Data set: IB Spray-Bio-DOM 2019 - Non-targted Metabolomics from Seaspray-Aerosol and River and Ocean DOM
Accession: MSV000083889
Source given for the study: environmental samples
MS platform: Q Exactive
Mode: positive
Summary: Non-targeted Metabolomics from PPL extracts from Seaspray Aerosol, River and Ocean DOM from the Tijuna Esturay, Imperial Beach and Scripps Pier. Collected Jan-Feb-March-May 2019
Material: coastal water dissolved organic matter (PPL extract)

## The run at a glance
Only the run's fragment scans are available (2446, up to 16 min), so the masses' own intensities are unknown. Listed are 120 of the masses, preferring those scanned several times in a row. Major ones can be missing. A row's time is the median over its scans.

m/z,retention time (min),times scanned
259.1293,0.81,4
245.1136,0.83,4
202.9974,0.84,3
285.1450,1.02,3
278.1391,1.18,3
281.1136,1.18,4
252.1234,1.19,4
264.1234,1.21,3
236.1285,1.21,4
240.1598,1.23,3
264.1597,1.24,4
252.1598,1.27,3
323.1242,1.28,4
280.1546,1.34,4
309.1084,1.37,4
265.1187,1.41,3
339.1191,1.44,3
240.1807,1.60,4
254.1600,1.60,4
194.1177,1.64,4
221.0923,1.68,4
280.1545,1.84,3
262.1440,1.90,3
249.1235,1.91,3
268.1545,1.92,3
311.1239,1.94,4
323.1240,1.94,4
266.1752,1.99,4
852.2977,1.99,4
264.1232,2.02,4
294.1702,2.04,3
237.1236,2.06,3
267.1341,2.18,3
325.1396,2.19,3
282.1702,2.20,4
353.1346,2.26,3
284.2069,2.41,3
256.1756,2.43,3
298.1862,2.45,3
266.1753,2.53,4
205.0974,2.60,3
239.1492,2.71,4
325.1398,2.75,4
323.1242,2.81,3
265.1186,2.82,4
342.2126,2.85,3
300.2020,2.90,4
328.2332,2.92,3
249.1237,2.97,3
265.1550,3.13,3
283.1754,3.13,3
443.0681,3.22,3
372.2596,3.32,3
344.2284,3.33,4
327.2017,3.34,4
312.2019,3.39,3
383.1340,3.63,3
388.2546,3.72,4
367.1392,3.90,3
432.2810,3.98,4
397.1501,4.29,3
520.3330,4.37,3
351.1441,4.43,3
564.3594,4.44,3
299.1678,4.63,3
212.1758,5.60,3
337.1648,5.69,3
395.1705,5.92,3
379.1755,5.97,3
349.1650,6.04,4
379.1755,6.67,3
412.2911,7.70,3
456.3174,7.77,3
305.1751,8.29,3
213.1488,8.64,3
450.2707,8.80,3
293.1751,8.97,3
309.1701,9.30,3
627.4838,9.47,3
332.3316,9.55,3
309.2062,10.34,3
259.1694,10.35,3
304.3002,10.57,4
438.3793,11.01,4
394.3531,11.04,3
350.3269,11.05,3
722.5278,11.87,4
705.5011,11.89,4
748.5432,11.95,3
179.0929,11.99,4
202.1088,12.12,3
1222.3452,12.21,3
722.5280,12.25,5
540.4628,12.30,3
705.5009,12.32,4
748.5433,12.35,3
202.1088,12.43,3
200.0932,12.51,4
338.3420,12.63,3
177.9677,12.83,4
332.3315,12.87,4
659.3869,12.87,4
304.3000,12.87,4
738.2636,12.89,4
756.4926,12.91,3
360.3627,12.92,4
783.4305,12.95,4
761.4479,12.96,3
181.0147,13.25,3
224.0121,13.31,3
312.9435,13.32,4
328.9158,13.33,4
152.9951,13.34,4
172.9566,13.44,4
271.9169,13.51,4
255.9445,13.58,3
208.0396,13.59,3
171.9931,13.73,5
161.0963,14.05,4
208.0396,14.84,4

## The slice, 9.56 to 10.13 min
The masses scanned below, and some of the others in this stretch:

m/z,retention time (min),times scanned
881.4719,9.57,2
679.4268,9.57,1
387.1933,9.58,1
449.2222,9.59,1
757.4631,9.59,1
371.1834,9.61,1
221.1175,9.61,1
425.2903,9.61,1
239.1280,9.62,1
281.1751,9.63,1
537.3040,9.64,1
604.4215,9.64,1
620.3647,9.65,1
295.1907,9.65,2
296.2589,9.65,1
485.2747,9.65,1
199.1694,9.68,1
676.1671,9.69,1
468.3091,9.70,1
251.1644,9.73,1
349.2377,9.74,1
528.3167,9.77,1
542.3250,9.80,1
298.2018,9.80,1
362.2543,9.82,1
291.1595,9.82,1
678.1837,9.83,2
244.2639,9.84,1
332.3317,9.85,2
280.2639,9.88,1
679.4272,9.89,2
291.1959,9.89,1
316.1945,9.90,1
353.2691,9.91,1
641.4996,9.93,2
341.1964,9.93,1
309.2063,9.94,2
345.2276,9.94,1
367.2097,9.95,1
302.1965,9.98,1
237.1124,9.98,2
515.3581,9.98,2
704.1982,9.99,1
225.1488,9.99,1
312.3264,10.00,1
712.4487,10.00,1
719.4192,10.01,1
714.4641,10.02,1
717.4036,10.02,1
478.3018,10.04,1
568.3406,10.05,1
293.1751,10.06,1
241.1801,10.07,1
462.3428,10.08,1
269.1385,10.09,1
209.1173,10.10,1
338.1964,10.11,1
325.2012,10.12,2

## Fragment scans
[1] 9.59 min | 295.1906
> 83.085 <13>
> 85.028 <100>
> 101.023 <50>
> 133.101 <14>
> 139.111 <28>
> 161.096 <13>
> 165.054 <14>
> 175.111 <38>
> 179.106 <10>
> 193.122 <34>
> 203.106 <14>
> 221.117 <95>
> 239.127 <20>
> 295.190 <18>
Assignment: Ion C17H27O4+, likely [M+H]+ of C17H26O4; structure open.

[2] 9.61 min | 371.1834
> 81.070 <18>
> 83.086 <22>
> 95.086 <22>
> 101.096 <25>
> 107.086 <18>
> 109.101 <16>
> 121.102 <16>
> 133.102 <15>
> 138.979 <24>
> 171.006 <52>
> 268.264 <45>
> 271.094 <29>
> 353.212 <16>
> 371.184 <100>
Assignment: Ion C20H28NaO5+, likely [M+Na]+ of C20H28O5; structure open. This ion alone may not settle the call.

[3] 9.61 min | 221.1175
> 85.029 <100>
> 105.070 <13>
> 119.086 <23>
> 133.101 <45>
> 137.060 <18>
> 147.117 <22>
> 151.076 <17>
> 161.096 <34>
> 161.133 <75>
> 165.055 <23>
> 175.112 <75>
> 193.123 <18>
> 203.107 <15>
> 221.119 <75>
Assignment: The ion is C13H17O3+.

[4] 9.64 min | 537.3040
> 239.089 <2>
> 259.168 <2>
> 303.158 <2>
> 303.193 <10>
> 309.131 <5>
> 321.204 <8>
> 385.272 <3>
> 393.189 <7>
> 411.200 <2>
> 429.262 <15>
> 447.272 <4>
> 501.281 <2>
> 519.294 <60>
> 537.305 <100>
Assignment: Ion C27H46NaO9+, likely [M+Na]+ of C27H46O9; structure open.

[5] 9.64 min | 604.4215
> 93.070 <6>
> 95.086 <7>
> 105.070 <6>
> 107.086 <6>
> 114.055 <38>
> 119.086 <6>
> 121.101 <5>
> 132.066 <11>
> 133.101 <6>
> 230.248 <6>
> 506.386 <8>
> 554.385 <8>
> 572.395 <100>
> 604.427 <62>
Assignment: Losses from the precursor: CH4O to 572.395. Small ions: 132.066 C5H10NO3+, 119.086 C9H11+, 114.055 C5H8NO2+, 105.070 C8H9+, 95.086 C7H11+. Candidate ion formulas, none certain: C35H58NO7+, score 0.86. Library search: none.

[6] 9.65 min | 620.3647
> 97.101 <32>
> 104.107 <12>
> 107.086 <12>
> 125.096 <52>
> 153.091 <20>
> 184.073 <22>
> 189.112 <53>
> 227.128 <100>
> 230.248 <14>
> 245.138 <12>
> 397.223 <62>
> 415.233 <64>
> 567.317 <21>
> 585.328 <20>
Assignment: Losses from the precursor: H2O + NH3 to 585.328. Best ion formula, uncertain: C30H54NO12+.

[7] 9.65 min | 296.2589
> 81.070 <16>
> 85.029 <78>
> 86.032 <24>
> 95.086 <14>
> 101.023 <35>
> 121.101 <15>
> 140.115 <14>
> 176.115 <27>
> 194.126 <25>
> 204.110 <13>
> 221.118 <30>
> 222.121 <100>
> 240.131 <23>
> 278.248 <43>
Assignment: Losses from the precursor: H2O to 278.248. Ion C18H34NO2+, likely [M+H]+ of C18H33NO2; structure open. Much of the strong signal is not assigned to this ion.

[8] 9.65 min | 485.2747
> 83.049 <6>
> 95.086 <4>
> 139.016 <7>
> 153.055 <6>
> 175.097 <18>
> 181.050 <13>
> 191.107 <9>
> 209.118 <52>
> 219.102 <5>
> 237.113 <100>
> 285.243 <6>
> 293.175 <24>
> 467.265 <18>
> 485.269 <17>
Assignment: Best ion formula, uncertain: C25H41O9+.

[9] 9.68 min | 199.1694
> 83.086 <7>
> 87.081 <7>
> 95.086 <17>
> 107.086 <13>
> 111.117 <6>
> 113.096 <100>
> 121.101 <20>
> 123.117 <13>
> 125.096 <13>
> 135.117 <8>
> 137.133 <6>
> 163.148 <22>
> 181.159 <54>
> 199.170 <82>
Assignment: The ion is C12H23O2+.

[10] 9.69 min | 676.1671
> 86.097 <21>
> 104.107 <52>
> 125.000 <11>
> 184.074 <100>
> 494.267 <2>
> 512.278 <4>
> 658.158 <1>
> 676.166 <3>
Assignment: Small ions: 104.107 C5H14NO+, 86.097 C5H12N+. Formula: undetermined. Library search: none.

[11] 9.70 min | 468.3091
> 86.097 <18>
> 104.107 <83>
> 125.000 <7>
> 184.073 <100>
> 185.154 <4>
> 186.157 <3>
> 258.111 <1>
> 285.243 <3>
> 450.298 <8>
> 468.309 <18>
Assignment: lysophosphatidylcholine; LPC 14:0; C22H46NO7P; [M+H]+.

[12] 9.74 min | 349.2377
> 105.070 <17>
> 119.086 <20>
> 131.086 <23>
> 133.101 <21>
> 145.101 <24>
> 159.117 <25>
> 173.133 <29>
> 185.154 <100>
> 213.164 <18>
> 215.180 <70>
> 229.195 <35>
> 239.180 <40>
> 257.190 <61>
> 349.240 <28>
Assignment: The ion is C21H33O4+.

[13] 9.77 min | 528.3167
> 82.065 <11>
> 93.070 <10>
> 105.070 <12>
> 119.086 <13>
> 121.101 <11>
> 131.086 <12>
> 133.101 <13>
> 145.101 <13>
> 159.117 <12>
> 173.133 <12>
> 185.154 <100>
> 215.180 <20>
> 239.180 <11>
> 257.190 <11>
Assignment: Best ion formula, uncertain: C27H46NO9+.

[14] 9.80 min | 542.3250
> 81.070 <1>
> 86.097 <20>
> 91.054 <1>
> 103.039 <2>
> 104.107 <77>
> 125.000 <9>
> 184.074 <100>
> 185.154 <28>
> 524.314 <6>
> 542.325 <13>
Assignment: LPC 20:5, C28H48NO7P, [M+H]+; lysophosphatidylcholine by its class-specific fragments.

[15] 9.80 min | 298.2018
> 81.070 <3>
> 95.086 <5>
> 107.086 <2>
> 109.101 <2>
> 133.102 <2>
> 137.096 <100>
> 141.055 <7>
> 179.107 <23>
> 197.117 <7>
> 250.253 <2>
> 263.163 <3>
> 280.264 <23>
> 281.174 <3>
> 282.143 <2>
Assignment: Ion C16H28NO4+, likely [M+NH4]+ of C16H24O4; structure open.

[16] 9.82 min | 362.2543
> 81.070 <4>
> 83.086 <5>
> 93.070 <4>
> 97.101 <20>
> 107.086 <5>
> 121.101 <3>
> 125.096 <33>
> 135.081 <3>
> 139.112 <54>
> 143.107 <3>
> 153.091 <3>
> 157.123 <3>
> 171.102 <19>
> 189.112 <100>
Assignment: Ion C18H36NO6+, likely [M+NH4]+ of C18H32O6; structure open. Likely class: Fatty Acyls.
Candidates for C18H32O6 [M+NH4]+, with the chance of each: O=C(O)CCCCCCCCOC(=O)CCCCCCCC(=O)O (in silico) (0.10); other (0.90)

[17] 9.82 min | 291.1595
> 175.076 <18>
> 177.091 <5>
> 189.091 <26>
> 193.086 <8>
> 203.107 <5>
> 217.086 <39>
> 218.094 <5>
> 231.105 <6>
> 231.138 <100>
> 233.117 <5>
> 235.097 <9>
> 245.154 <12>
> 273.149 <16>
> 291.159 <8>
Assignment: The ion is C17H23O4+.

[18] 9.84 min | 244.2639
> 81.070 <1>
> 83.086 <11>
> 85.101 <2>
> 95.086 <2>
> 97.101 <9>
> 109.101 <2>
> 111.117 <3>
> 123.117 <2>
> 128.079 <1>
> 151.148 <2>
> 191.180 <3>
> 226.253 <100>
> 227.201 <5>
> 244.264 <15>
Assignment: Losses from the precursor: H2O to 226.253. Tentatively the lipid SPB 15:0;O (C15H33NO, [M+H]+).

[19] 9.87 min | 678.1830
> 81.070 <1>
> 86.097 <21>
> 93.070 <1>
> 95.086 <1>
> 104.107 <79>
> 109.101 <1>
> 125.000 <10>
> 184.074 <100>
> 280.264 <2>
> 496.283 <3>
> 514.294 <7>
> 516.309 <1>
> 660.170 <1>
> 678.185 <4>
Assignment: Small ions: 104.107 C5H14NO+, 86.097 C5H12N+. Formula: undetermined. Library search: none.

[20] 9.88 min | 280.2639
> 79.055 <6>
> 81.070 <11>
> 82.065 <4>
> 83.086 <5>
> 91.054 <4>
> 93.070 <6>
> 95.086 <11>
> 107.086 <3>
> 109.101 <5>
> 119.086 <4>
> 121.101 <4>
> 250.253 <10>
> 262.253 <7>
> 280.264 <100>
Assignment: The ion is C18H34NO+.

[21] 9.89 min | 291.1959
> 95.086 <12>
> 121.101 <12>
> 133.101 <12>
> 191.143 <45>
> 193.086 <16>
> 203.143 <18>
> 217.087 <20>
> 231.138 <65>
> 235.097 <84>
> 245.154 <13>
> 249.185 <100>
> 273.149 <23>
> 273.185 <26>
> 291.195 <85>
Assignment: The ion is C18H27O3+.

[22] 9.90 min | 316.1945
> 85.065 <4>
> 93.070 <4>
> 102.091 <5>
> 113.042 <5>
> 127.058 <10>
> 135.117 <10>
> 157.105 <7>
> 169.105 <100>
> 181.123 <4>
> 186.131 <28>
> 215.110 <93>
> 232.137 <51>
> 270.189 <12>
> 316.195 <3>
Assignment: Ion C16H30NO3S+, likely [M+H]+ of C16H29NO3S; structure open.

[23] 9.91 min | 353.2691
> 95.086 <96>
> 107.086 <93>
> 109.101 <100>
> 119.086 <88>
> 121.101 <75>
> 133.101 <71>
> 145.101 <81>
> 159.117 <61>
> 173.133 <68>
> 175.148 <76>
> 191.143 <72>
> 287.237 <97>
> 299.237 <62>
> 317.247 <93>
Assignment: Ion C21H37O4+, likely [M+H]+ of C21H36O4; structure open.

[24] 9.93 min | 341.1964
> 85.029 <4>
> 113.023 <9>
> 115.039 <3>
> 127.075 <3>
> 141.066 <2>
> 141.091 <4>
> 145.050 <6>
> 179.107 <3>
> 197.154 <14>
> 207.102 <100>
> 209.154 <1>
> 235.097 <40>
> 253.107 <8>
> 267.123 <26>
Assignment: Ion C18H29O6+, likely [M+H]+ of C18H28O6; structure open.

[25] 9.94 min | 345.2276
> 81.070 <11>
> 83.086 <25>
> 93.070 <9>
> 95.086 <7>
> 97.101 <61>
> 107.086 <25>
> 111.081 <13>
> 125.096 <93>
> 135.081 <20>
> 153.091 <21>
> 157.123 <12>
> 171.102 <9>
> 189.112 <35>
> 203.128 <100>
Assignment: Ion C18H33O6+, likely [M+H]+ of C18H32O6; structure open.

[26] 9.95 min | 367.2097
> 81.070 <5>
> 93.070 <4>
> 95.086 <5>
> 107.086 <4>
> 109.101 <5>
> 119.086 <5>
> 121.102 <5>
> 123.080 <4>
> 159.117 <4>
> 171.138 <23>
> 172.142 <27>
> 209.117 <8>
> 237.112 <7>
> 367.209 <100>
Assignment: Elutes with scan 25, and together they fit one molecule, C18H32O6, as [M+H]+ there and [M+Na]+ here. That would make the ion C18H32NaO6+.

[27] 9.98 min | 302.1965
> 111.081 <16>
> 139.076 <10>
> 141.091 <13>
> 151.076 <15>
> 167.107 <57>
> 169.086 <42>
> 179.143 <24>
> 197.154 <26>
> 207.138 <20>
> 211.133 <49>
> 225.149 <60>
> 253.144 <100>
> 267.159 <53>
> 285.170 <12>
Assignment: The ion is C15H28NO5+.

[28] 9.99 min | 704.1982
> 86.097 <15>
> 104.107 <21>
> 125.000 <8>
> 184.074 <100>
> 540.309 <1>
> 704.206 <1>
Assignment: Small ions: 104.107 C5H14NO+, 86.097 C5H12N+. Formula: undetermined. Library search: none.

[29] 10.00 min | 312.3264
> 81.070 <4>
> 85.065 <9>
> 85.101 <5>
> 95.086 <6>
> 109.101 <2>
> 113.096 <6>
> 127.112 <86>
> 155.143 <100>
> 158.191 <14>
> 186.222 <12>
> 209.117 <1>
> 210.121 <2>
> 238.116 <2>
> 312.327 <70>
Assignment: The ion is C20H42NO+.

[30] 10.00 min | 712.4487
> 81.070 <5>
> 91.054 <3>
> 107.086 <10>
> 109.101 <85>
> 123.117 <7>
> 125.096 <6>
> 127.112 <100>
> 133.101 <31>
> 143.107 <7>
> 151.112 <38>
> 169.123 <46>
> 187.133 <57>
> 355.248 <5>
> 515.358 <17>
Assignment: Best ion formula, uncertain: C32H67NNaO14+. This ion alone may not settle the call.

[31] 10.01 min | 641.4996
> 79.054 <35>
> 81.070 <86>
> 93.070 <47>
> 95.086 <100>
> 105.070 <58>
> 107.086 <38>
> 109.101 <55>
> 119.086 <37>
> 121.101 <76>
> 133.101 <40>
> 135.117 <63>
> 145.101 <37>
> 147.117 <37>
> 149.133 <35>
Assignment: Ion C37H69O8+, likely [M+H]+ of C37H68O8; structure open.

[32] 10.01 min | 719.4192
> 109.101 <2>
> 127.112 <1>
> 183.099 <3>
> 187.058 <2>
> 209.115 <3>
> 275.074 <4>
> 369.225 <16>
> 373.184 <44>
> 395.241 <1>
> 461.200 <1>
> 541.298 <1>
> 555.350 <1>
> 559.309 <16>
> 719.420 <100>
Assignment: Candidate ion formulas, none certain: C34H64NaO14+, score 0.61. The first would be C34H64O14 as [M+Na]+. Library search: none.

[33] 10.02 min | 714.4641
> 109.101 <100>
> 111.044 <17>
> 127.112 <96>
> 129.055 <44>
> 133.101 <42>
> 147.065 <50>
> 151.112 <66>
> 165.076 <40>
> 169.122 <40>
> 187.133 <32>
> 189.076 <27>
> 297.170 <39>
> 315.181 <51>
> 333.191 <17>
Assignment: Small ions: 151.112 C10H15O+, 147.065 C6H11O4+, 129.055 C6H9O3+, 127.112 C8H15O+, 109.101 C8H13+. Candidate ion formulas, none certain: C34H68NO14+, score 0.71. The first would be C34H64O14 as [M+NH4]+. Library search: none.

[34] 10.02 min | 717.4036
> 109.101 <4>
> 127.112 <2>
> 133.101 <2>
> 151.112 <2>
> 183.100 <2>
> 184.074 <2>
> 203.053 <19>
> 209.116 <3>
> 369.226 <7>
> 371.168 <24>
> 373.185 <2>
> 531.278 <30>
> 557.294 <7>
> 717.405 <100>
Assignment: Small ions: 151.112 C10H15O+, 133.101 C10H13+, 127.112 C8H15O+, 109.101 C8H13+. Formula: undetermined. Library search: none.

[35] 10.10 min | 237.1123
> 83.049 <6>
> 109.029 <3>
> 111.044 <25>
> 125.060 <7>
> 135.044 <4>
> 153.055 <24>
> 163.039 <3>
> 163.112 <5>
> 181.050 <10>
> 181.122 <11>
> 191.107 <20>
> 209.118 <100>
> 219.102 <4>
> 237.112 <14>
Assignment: The ion is C13H17O4+.

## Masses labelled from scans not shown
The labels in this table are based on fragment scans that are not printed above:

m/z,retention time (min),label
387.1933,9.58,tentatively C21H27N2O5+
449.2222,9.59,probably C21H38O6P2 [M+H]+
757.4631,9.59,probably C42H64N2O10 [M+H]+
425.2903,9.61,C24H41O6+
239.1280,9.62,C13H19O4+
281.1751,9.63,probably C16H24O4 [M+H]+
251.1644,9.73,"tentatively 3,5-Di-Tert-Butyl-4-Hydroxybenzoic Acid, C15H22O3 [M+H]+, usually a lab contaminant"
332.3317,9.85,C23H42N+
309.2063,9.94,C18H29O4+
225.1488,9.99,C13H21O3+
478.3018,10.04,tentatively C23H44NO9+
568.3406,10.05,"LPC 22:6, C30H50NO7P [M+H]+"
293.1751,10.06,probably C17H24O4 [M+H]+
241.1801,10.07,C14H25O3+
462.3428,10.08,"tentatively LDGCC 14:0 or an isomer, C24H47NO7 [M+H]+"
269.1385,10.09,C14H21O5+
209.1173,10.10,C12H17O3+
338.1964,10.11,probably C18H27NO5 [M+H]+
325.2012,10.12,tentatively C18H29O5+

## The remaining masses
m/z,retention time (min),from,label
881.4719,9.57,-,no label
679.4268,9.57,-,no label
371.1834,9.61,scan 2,probably C20H28O5 [M+Na]+
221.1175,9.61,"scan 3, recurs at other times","C13H17O3+ (perhaps background, or a peak's tail)"
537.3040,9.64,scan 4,probably C27H46O9 [M+Na]+
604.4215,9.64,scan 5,no label
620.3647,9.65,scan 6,tentatively C30H54NO12+
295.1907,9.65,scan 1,probably C17H26O4 [M+H]+
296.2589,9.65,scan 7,probably C18H33NO2 [M+H]+ (the spectrum may be mixed)
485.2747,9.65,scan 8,tentatively C25H41O9+
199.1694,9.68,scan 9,C12H23O2+
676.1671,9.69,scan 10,no label
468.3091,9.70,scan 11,"LPC 14:0, C22H46NO7P [M+H]+"
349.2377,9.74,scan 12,C21H33O4+
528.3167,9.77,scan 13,tentatively C27H46NO9+
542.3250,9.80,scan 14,"LPC 20:5, C28H48NO7P [M+H]+"
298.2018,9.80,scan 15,probably C16H24O4 [M+NH4]+
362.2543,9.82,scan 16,probably C18H32O6 [M+NH4]+
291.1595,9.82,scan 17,C17H23O4+
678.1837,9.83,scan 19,no label
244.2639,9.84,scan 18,"tentatively SPB 15:0;O, C15H33NO [M+H]+"
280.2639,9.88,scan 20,C18H34NO+
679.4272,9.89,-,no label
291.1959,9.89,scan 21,C18H27O3+
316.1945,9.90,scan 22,probably C16H29NO3S [M+H]+
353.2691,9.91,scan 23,probably C21H36O4 [M+H]+
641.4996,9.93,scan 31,probably C37H68O8 [M+H]+
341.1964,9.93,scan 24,probably C18H28O6 [M+H]+
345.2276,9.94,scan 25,probably C18H32O6 [M+H]+
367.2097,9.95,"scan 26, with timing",probably [M+Na]+ of the molecule that gives 345.2276 (C18H32O6)
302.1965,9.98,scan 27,C15H28NO5+
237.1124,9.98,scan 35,C13H17O4+
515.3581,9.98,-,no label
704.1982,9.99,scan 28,no label
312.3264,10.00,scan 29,C20H42NO+
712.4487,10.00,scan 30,tentatively C32H67NNaO14+
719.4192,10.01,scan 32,no label
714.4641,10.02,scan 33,no label
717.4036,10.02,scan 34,no label

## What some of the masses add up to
- At 9.94 min, 2 masses probably come from one molecule, C18H32O6: 345.2276 [M+H]+ and 367.2097 [M+Na]+.